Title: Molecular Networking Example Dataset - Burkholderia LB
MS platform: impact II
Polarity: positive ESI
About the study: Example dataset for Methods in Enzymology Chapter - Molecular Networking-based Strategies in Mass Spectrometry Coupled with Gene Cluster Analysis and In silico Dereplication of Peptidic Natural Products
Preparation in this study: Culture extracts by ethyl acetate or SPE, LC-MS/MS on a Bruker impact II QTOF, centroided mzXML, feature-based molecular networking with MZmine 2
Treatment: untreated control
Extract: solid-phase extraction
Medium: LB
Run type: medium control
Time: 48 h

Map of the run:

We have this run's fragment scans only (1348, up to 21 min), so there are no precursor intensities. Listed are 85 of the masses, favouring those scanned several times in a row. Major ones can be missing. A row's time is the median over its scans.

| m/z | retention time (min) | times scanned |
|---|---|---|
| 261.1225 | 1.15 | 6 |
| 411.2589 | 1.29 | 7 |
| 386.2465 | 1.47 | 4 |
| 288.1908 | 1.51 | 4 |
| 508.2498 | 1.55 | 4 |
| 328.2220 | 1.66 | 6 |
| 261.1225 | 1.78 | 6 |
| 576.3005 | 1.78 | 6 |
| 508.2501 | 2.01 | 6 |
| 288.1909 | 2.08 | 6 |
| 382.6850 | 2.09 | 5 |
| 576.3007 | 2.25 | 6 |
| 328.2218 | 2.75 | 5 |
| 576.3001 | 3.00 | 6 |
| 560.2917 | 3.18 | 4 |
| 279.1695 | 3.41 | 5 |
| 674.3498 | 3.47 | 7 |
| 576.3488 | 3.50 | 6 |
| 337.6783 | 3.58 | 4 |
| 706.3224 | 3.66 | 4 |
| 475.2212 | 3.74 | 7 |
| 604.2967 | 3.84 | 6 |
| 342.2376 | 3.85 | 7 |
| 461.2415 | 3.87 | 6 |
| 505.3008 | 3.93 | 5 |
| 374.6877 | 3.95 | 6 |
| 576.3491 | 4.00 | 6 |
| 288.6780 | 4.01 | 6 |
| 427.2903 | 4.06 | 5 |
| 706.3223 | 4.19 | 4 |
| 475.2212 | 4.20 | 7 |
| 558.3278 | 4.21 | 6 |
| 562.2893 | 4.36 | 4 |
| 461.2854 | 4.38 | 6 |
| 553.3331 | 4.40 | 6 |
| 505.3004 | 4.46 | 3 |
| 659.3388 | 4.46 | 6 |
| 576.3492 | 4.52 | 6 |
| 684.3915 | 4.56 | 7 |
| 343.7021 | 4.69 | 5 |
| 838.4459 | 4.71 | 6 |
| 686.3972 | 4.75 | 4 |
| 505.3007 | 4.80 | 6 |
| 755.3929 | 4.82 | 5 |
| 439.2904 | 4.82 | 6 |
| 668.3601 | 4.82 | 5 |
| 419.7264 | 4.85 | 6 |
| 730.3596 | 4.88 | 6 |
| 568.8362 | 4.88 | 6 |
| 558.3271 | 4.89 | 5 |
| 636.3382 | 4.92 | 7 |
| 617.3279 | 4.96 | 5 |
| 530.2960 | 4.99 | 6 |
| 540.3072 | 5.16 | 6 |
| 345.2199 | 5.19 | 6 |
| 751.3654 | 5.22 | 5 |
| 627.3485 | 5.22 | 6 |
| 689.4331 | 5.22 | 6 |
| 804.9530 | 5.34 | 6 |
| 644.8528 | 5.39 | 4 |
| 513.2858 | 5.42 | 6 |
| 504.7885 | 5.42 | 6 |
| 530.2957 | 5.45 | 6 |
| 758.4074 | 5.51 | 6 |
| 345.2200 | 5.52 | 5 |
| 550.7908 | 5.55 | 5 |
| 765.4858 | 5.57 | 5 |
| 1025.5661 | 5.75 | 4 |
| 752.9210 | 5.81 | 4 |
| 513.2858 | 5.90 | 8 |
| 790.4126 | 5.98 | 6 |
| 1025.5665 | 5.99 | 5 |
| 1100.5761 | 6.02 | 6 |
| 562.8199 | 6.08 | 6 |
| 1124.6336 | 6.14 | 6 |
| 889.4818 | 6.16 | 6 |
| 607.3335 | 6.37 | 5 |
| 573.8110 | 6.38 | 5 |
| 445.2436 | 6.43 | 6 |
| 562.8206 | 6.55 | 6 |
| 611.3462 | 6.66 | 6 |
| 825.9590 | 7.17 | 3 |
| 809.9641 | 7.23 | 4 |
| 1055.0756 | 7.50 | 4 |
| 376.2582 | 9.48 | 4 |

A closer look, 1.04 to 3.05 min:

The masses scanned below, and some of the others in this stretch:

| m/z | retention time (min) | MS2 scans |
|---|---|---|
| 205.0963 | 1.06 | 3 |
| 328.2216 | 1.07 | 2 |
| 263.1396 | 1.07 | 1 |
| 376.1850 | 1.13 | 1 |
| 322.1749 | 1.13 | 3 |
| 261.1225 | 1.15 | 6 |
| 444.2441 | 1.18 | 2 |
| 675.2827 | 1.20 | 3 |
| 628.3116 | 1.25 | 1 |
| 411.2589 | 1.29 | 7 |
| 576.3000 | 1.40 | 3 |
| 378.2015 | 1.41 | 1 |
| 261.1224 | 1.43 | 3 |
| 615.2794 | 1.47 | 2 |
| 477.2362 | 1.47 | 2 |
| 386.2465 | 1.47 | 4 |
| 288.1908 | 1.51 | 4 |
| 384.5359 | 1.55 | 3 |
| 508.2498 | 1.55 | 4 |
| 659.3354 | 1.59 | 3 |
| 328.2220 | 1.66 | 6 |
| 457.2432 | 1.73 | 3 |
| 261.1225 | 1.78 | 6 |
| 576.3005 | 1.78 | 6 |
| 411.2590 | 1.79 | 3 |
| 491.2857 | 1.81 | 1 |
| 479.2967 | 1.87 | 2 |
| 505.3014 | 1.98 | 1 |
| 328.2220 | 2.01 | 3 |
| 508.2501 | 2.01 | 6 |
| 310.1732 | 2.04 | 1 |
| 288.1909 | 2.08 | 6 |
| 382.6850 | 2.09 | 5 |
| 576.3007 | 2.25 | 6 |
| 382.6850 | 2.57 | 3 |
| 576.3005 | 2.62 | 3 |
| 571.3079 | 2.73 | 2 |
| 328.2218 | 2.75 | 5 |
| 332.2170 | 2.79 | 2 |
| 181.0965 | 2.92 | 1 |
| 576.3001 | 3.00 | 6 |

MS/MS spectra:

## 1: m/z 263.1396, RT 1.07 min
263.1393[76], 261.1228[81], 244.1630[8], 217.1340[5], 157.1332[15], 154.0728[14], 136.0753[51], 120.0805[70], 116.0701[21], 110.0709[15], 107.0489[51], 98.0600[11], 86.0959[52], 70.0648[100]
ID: C14H19N2O3+; most likely C14H18N2O3 as [M+H]+. No structure assigned.
Assigned peaks:
263.1393: precursor
217.1340: C13H17N2O+ (CH2O2 lost)
154.0728: C7H10N2O2+•
136.0753: C8H10NO+
120.0805: C8H10N+
116.0701: C5H10NO2+
107.0489: C7H7O+
98.0600: C5H8NO+
86.0959: C5H12N+
70.0648: C4H8N+

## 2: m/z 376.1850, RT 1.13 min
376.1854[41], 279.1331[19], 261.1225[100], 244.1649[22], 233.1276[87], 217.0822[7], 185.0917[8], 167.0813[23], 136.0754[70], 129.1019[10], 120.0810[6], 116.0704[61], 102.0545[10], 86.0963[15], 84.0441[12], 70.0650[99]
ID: Tentatively Pro-Tyr-Pro, O=C(NC(Cc1ccc(O)cc1)C(=O)N1CCCC1C(=O)O)C1CCCN1 or a related isomer (C19H25N3O5, [M+H]+).
Assigned peaks:
376.1854: precursor
279.1331: C14H19N2O4+ (C5H7NO lost)
261.1225: C14H17N2O3+
244.1649: C11H22N3O3+
233.1276: C13H17N2O2+
217.0822: C8H13N2O5+
185.0917: C8H13N2O3+
167.0813: C8H11N2O2+
136.0754: C8H10NO+
129.1019: C6H13N2O+
120.0810: C8H10N+
116.0704: C5H10NO2+
102.0545: C4H8NO2+
86.0963: C5H12N+
84.0441: C4H6NO+
70.0650: C4H8N+

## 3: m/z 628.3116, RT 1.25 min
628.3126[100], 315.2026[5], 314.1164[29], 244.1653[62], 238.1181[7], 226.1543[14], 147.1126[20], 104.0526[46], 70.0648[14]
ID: Best ion formula, uncertain: C27H46N7O8S+.
Assigned peaks:
628.3126: precursor
315.2026: C14H27N4O4+
244.1653: C11H22N3O3+
238.1181: C11H16N3O3+
226.1543: C11H20N3O2+
147.1126: C6H15N2O2+
104.0526: C4H10NS+
70.0648: C4H8N+

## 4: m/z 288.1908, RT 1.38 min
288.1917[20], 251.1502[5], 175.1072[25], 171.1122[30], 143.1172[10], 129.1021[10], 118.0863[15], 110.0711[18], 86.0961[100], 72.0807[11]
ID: Tentatively Ile-Gly-Val, CCC(C)C(N)C(=O)NCC(=O)NC(C(=O)O)C(C)C or a related isomer (C13H25N3O4, [M+H]+). Likely class: Polypeptides.
Assigned peaks:
288.1917: precursor
175.1072: C7H15N2O3+
171.1122: C8H15N2O2+
143.1172: C7H15N2O+
129.1021: C6H13N2O+
118.0863: C5H12NO2+
110.0711: C5H8N3+
86.0961: C5H12N+
72.0807: C4H10N+

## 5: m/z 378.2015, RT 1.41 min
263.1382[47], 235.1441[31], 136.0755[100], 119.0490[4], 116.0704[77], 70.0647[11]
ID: C19H28N3O5+; most likely C19H27N3O5 as [M+H]+. No structure assigned. Likely class: Carboxylic acids and derivatives.
Assigned peaks:
263.1382: C14H19N2O3+
235.1441: C13H19N2O2+
136.0755: C8H10NO+
119.0490: C8H7O+
116.0704: C5H10NO2+
70.0647: C4H8N+
Structure candidates for C19H27N3O5 [M+H]+, most likely first:
Val-Tyr-Pro, CC(C)C(N)C(=O)NC(Cc1ccc(O)cc1)C(=O)N1CCCC1C(=O)O 0.27
Tyr-Val-Pro, CC(C)C(NC(=O)C(N)Cc1ccc(O)cc1)C(=O)N1CCCC1C(=O)O 0.20
something else 0.53

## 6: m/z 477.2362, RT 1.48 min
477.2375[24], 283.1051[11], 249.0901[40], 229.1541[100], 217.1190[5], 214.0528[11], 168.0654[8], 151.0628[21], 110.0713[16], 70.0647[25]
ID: C20H37N4O7S+; most likely C20H36N4O7S as [M+H]+. No structure assigned.
Assigned peaks:
477.2375: precursor
283.1051: C13H17NO6+•
229.1541: C11H21N2O3+
214.0528: C9H12NO3S+
168.0654: C8H10NO3+
151.0628: C8H9NO2+•
110.0713: C5H8N3+
70.0647: C4H8N+

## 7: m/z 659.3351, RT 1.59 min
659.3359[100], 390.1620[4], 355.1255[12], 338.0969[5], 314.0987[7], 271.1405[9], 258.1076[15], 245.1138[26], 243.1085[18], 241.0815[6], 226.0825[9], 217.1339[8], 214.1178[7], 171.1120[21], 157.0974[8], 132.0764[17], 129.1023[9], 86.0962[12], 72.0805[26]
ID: Best ion formula, uncertain: C27H47N8O11+. A better scan would help confirm this.
Assigned peaks:
659.3359: precursor
390.1620: C14H24N5O8+
258.1076: C10H16N3O5+
243.1085: C9H15N4O4+
241.0815: C10H13N2O5+
217.1339: C13H17N2O+
214.1178: C9H16N3O3+
171.1120: C8H15N2O2+
157.0974: C7H13N2O2+
132.0764: C4H10N3O2+
129.1023: C6H13N2O+
86.0962: C5H12N+
72.0805: C4H10N+

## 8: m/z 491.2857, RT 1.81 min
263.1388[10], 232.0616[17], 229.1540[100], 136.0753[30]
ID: Tentatively tyrosyl-l-valyl-l-prolyl-l-leucine, CC(C)CC(NC(=O)C1CCCN1C(=O)C(NC(=O)C(N)Cc1ccc(O)cc1)C(C)C)C(=O)O or a related isomer (C25H38N4O6, [M+H]+).
Assigned peaks:
263.1388: C14H19N2O3+
229.1540: C11H21N2O3+
136.0753: C8H10NO+
Structure candidates for C25H38N4O6 [M+H]+, most likely first:
tyrosyl-l-valyl-l-prolyl-l-leucine, CC(C)CC(NC(=O)C1CCCN1C(=O)C(NC(=O)C(N)Cc1ccc(O)cc1)C(C)C)C(=O)O 0.41
CCC(C)C(NC(=O)C1CCCN1C(=O)C(NC(=O)C(N)Cc1ccc(O)cc1)C(C)C)C(=O)O (in silico) 0.03
something else 0.56

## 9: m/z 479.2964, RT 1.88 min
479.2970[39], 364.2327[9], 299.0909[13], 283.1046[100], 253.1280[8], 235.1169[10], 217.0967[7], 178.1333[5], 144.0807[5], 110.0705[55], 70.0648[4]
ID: C23H39N6O5+; most likely C23H38N6O5 as [M+H]+. No structure assigned.

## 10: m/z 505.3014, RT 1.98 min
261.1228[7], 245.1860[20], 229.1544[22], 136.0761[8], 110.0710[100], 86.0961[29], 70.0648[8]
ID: Low-mass fragments fit 136.0761 C8H10NO+, 110.0710 C5H8N3+, 86.0961 C5H12N+, 70.0648 C4H8N+. Often a marker: 110.0710 (histidine immonium), 86.0961 (leucine or isoleucine immonium); isomers are possible. Tentative formulas, best first: C26H41N4O6+ 0.09.

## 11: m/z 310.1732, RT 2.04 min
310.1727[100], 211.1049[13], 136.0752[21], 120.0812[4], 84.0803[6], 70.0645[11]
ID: Tentatively Ile-Gly-Val, CCC(C)C(N)C(=O)NCC(=O)NC(C(=O)O)C(C)C or a related isomer (C13H25N3O4, [M+Na]+). Likely class: Polypeptides. This ion alone may not settle the call.
Assigned peaks:
310.1727: precursor
211.1049: C8H16N2NaO3+ (C5H9NO lost)
136.0752: C8H10NO+
120.0812: C8H10N+
84.0803: C5H10N+
70.0645: C4H8N+

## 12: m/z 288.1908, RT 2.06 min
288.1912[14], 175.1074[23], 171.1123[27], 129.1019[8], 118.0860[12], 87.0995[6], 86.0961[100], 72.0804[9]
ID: Appears at about the same time as scan 11, and the two masses fit one molecule, C13H25N3O4, as [M+Na]+ there and [M+H]+ here. Tentatively Ile-Gly-Val, CCC(C)C(N)C(=O)NCC(=O)NC(C(=O)O)C(C)C or a related isomer (C13H25N3O4, [M+H]+). Likely class: Polypeptides.
Assigned peaks:
288.1912: precursor
175.1074: C7H15N2O3+
171.1123: C8H15N2O2+
129.1019: C6H13N2O+
118.0860: C5H12NO2+
86.0961: C5H12N+
72.0804: C4H10N+

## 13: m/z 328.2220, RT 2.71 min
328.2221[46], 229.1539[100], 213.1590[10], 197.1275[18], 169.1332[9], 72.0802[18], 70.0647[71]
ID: Tentatively Diprotin B, CC(C)CC(NC(=O)C1CCCN1C(=O)C(N)C(C)C)C(=O)O or a related isomer (C16H29N3O4, [M+H]+). Likely class: Carboxylic acids and derivatives.
Assigned peaks:
328.2221: precursor
229.1539: C11H21N2O3+ (C5H9NO lost)
213.1590: C11H21N2O2+
197.1275: C10H17N2O2+
169.1332: C9H17N2O+
72.0802: C4H10N+
70.0647: C4H8N+
Structure candidates for C16H29N3O4 [M+H]+, most likely first:
Diprotin B, CC(C)CC(NC(=O)C1CCCN1C(=O)C(N)C(C)C)C(=O)O 0.30
CCC(C)C(NC(=O)C1CCCN1C(=O)C(N)C(C)C)C(=O)O 0.11
something else 0.59

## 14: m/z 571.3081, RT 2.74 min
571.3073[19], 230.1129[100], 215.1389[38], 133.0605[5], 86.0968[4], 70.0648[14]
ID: Best ion formula, uncertain: C25H43N6O9+.
Assigned peaks:
571.3073: precursor
230.1129: C9H16N3O4+
215.1389: C10H19N2O3+
133.0605: C4H9N2O3+
86.0968: C5H12N+
70.0648: C4H8N+

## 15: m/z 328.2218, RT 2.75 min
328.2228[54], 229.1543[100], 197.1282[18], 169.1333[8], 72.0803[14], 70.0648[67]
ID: Tentatively Diprotin B, CC(C)CC(NC(=O)C1CCCN1C(=O)C(N)C(C)C)C(=O)O or a related isomer (C16H29N3O4, [M+H]+). Likely class: Carboxylic acids and derivatives.
Assigned peaks:
328.2228: precursor
229.1543: C11H21N2O3+ (C5H9NO lost)
197.1282: C10H17N2O2+
169.1333: C9H17N2O+
72.0803: C4H10N+
70.0648: C4H8N+
Structure candidates for C16H29N3O4 [M+H]+, most likely first:
Diprotin B, CC(C)CC(NC(=O)C1CCCN1C(=O)C(N)C(C)C)C(=O)O 0.30
CCC(C)C(NC(=O)C1CCCN1C(=O)C(N)C(C)C)C(=O)O 0.11
something else 0.59

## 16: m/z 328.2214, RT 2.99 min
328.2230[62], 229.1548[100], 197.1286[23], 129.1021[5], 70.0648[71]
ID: Tentatively Diprotin B, CC(C)CC(NC(=O)C1CCCN1C(=O)C(N)C(C)C)C(=O)O or a related isomer (C16H29N3O4, [M+H]+). Likely class: Carboxylic acids and derivatives.
Assigned peaks:
328.2230: precursor
229.1548: C11H21N2O3+ (C5H9NO lost)
197.1286: C10H17N2O2+
129.1021: C6H13N2O+
70.0648: C4H8N+
Structure candidates for C16H29N3O4 [M+H]+, most likely first:
Diprotin B, CC(C)CC(NC(=O)C1CCCN1C(=O)C(N)C(C)C)C(=O)O 0.30
CCC(C)C(NC(=O)C1CCCN1C(=O)C(N)C(C)C)C(=O)O 0.11
something else 0.59

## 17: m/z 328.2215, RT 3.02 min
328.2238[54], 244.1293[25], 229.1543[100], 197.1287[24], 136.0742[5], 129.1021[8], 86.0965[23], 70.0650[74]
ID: Tentatively Diprotin B, CC(C)CC(NC(=O)C1CCCN1C(=O)C(N)C(C)C)C(=O)O or a related isomer (C16H29N3O4, [M+H]+). Likely class: Carboxylic acids and derivatives.
Assigned peaks:
328.2238: precursor
244.1293: C10H18N3O4+ (C6H12 lost)
229.1543: C11H21N2O3+ (C5H9NO lost)
197.1287: C10H17N2O2+
129.1021: C6H13N2O+
86.0965: C5H12N+
70.0650: C4H8N+
Structure candidates for C16H29N3O4 [M+H]+, most likely first:
Diprotin B, CC(C)CC(NC(=O)C1CCCN1C(=O)C(N)C(C)C)C(=O)O 0.30
CCC(C)C(NC(=O)C1CCCN1C(=O)C(N)C(C)C)C(=O)O 0.11
something else 0.59

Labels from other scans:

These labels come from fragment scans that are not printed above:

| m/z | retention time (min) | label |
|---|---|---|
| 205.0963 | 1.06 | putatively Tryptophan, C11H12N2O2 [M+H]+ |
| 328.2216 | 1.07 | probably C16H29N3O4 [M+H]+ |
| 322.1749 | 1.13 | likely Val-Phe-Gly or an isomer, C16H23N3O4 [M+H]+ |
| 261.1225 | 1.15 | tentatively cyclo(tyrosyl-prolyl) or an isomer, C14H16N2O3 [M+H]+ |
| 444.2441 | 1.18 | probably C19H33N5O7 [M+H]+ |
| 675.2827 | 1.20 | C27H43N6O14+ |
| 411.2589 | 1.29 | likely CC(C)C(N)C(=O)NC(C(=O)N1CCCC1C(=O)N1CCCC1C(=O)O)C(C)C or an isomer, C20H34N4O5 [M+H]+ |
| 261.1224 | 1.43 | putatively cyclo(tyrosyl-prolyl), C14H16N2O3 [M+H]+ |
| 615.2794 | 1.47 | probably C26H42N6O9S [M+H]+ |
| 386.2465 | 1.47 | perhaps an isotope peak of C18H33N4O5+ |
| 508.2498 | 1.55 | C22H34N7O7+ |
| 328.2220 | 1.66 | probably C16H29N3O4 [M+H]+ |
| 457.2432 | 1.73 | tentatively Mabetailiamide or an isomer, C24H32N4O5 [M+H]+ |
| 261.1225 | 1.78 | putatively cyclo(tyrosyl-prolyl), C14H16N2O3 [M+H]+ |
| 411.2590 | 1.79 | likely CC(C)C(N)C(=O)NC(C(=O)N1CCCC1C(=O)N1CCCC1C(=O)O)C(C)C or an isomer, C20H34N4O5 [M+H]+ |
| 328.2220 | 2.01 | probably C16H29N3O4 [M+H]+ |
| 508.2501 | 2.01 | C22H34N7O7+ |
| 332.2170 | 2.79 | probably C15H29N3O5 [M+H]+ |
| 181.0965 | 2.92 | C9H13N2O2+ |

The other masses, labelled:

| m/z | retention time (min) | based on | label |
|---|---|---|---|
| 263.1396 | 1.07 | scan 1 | probably C14H18N2O3 [M+H]+ |
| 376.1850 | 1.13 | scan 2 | tentatively Pro-Tyr-Pro or an isomer, C19H25N3O5 [M+H]+ |
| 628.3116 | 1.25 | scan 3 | tentatively C27H46N7O8S+ |
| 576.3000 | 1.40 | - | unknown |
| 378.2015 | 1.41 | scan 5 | probably C19H27N3O5 [M+H]+ |
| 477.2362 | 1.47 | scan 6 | probably C20H36N4O7S [M+H]+ |
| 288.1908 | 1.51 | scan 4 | tentatively Ile-Gly-Val or an isomer, C13H25N3O4 [M+H]+ |
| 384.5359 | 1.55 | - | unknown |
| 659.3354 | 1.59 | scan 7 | tentatively C27H47N8O11+ |
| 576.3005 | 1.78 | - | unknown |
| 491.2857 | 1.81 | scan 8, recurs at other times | tentatively tyrosyl-l-valyl-l-prolyl-l-leucine or an isomer, C25H38N4O6 [M+H]+ (perhaps background, or a peak's tail) |
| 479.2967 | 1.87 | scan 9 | probably C23H38N6O5 [M+H]+ |
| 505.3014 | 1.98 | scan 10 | unknown |
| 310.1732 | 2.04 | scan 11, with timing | probably [M+Na]+ of the molecule that gives 288.1909 (tentatively Ile-Gly-Val or an isomer) |
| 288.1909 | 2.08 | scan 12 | tentatively Ile-Gly-Val or an isomer, C13H25N3O4 [M+H]+ |
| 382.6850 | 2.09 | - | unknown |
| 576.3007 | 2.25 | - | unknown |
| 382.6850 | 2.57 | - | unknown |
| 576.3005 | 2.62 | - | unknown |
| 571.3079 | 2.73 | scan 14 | tentatively C25H43N6O9+ |
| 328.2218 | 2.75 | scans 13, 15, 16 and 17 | tentatively Diprotin B or an isomer, C16H29N3O4 [M+H]+ |
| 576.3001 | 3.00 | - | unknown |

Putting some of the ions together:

- At 2.08 min, 2 masses probably come from one molecule, tentatively Ile-Gly-Val or an isomer (C13H25N3O4): 288.1909 [M+H]+ and 310.1732 [M+Na]+.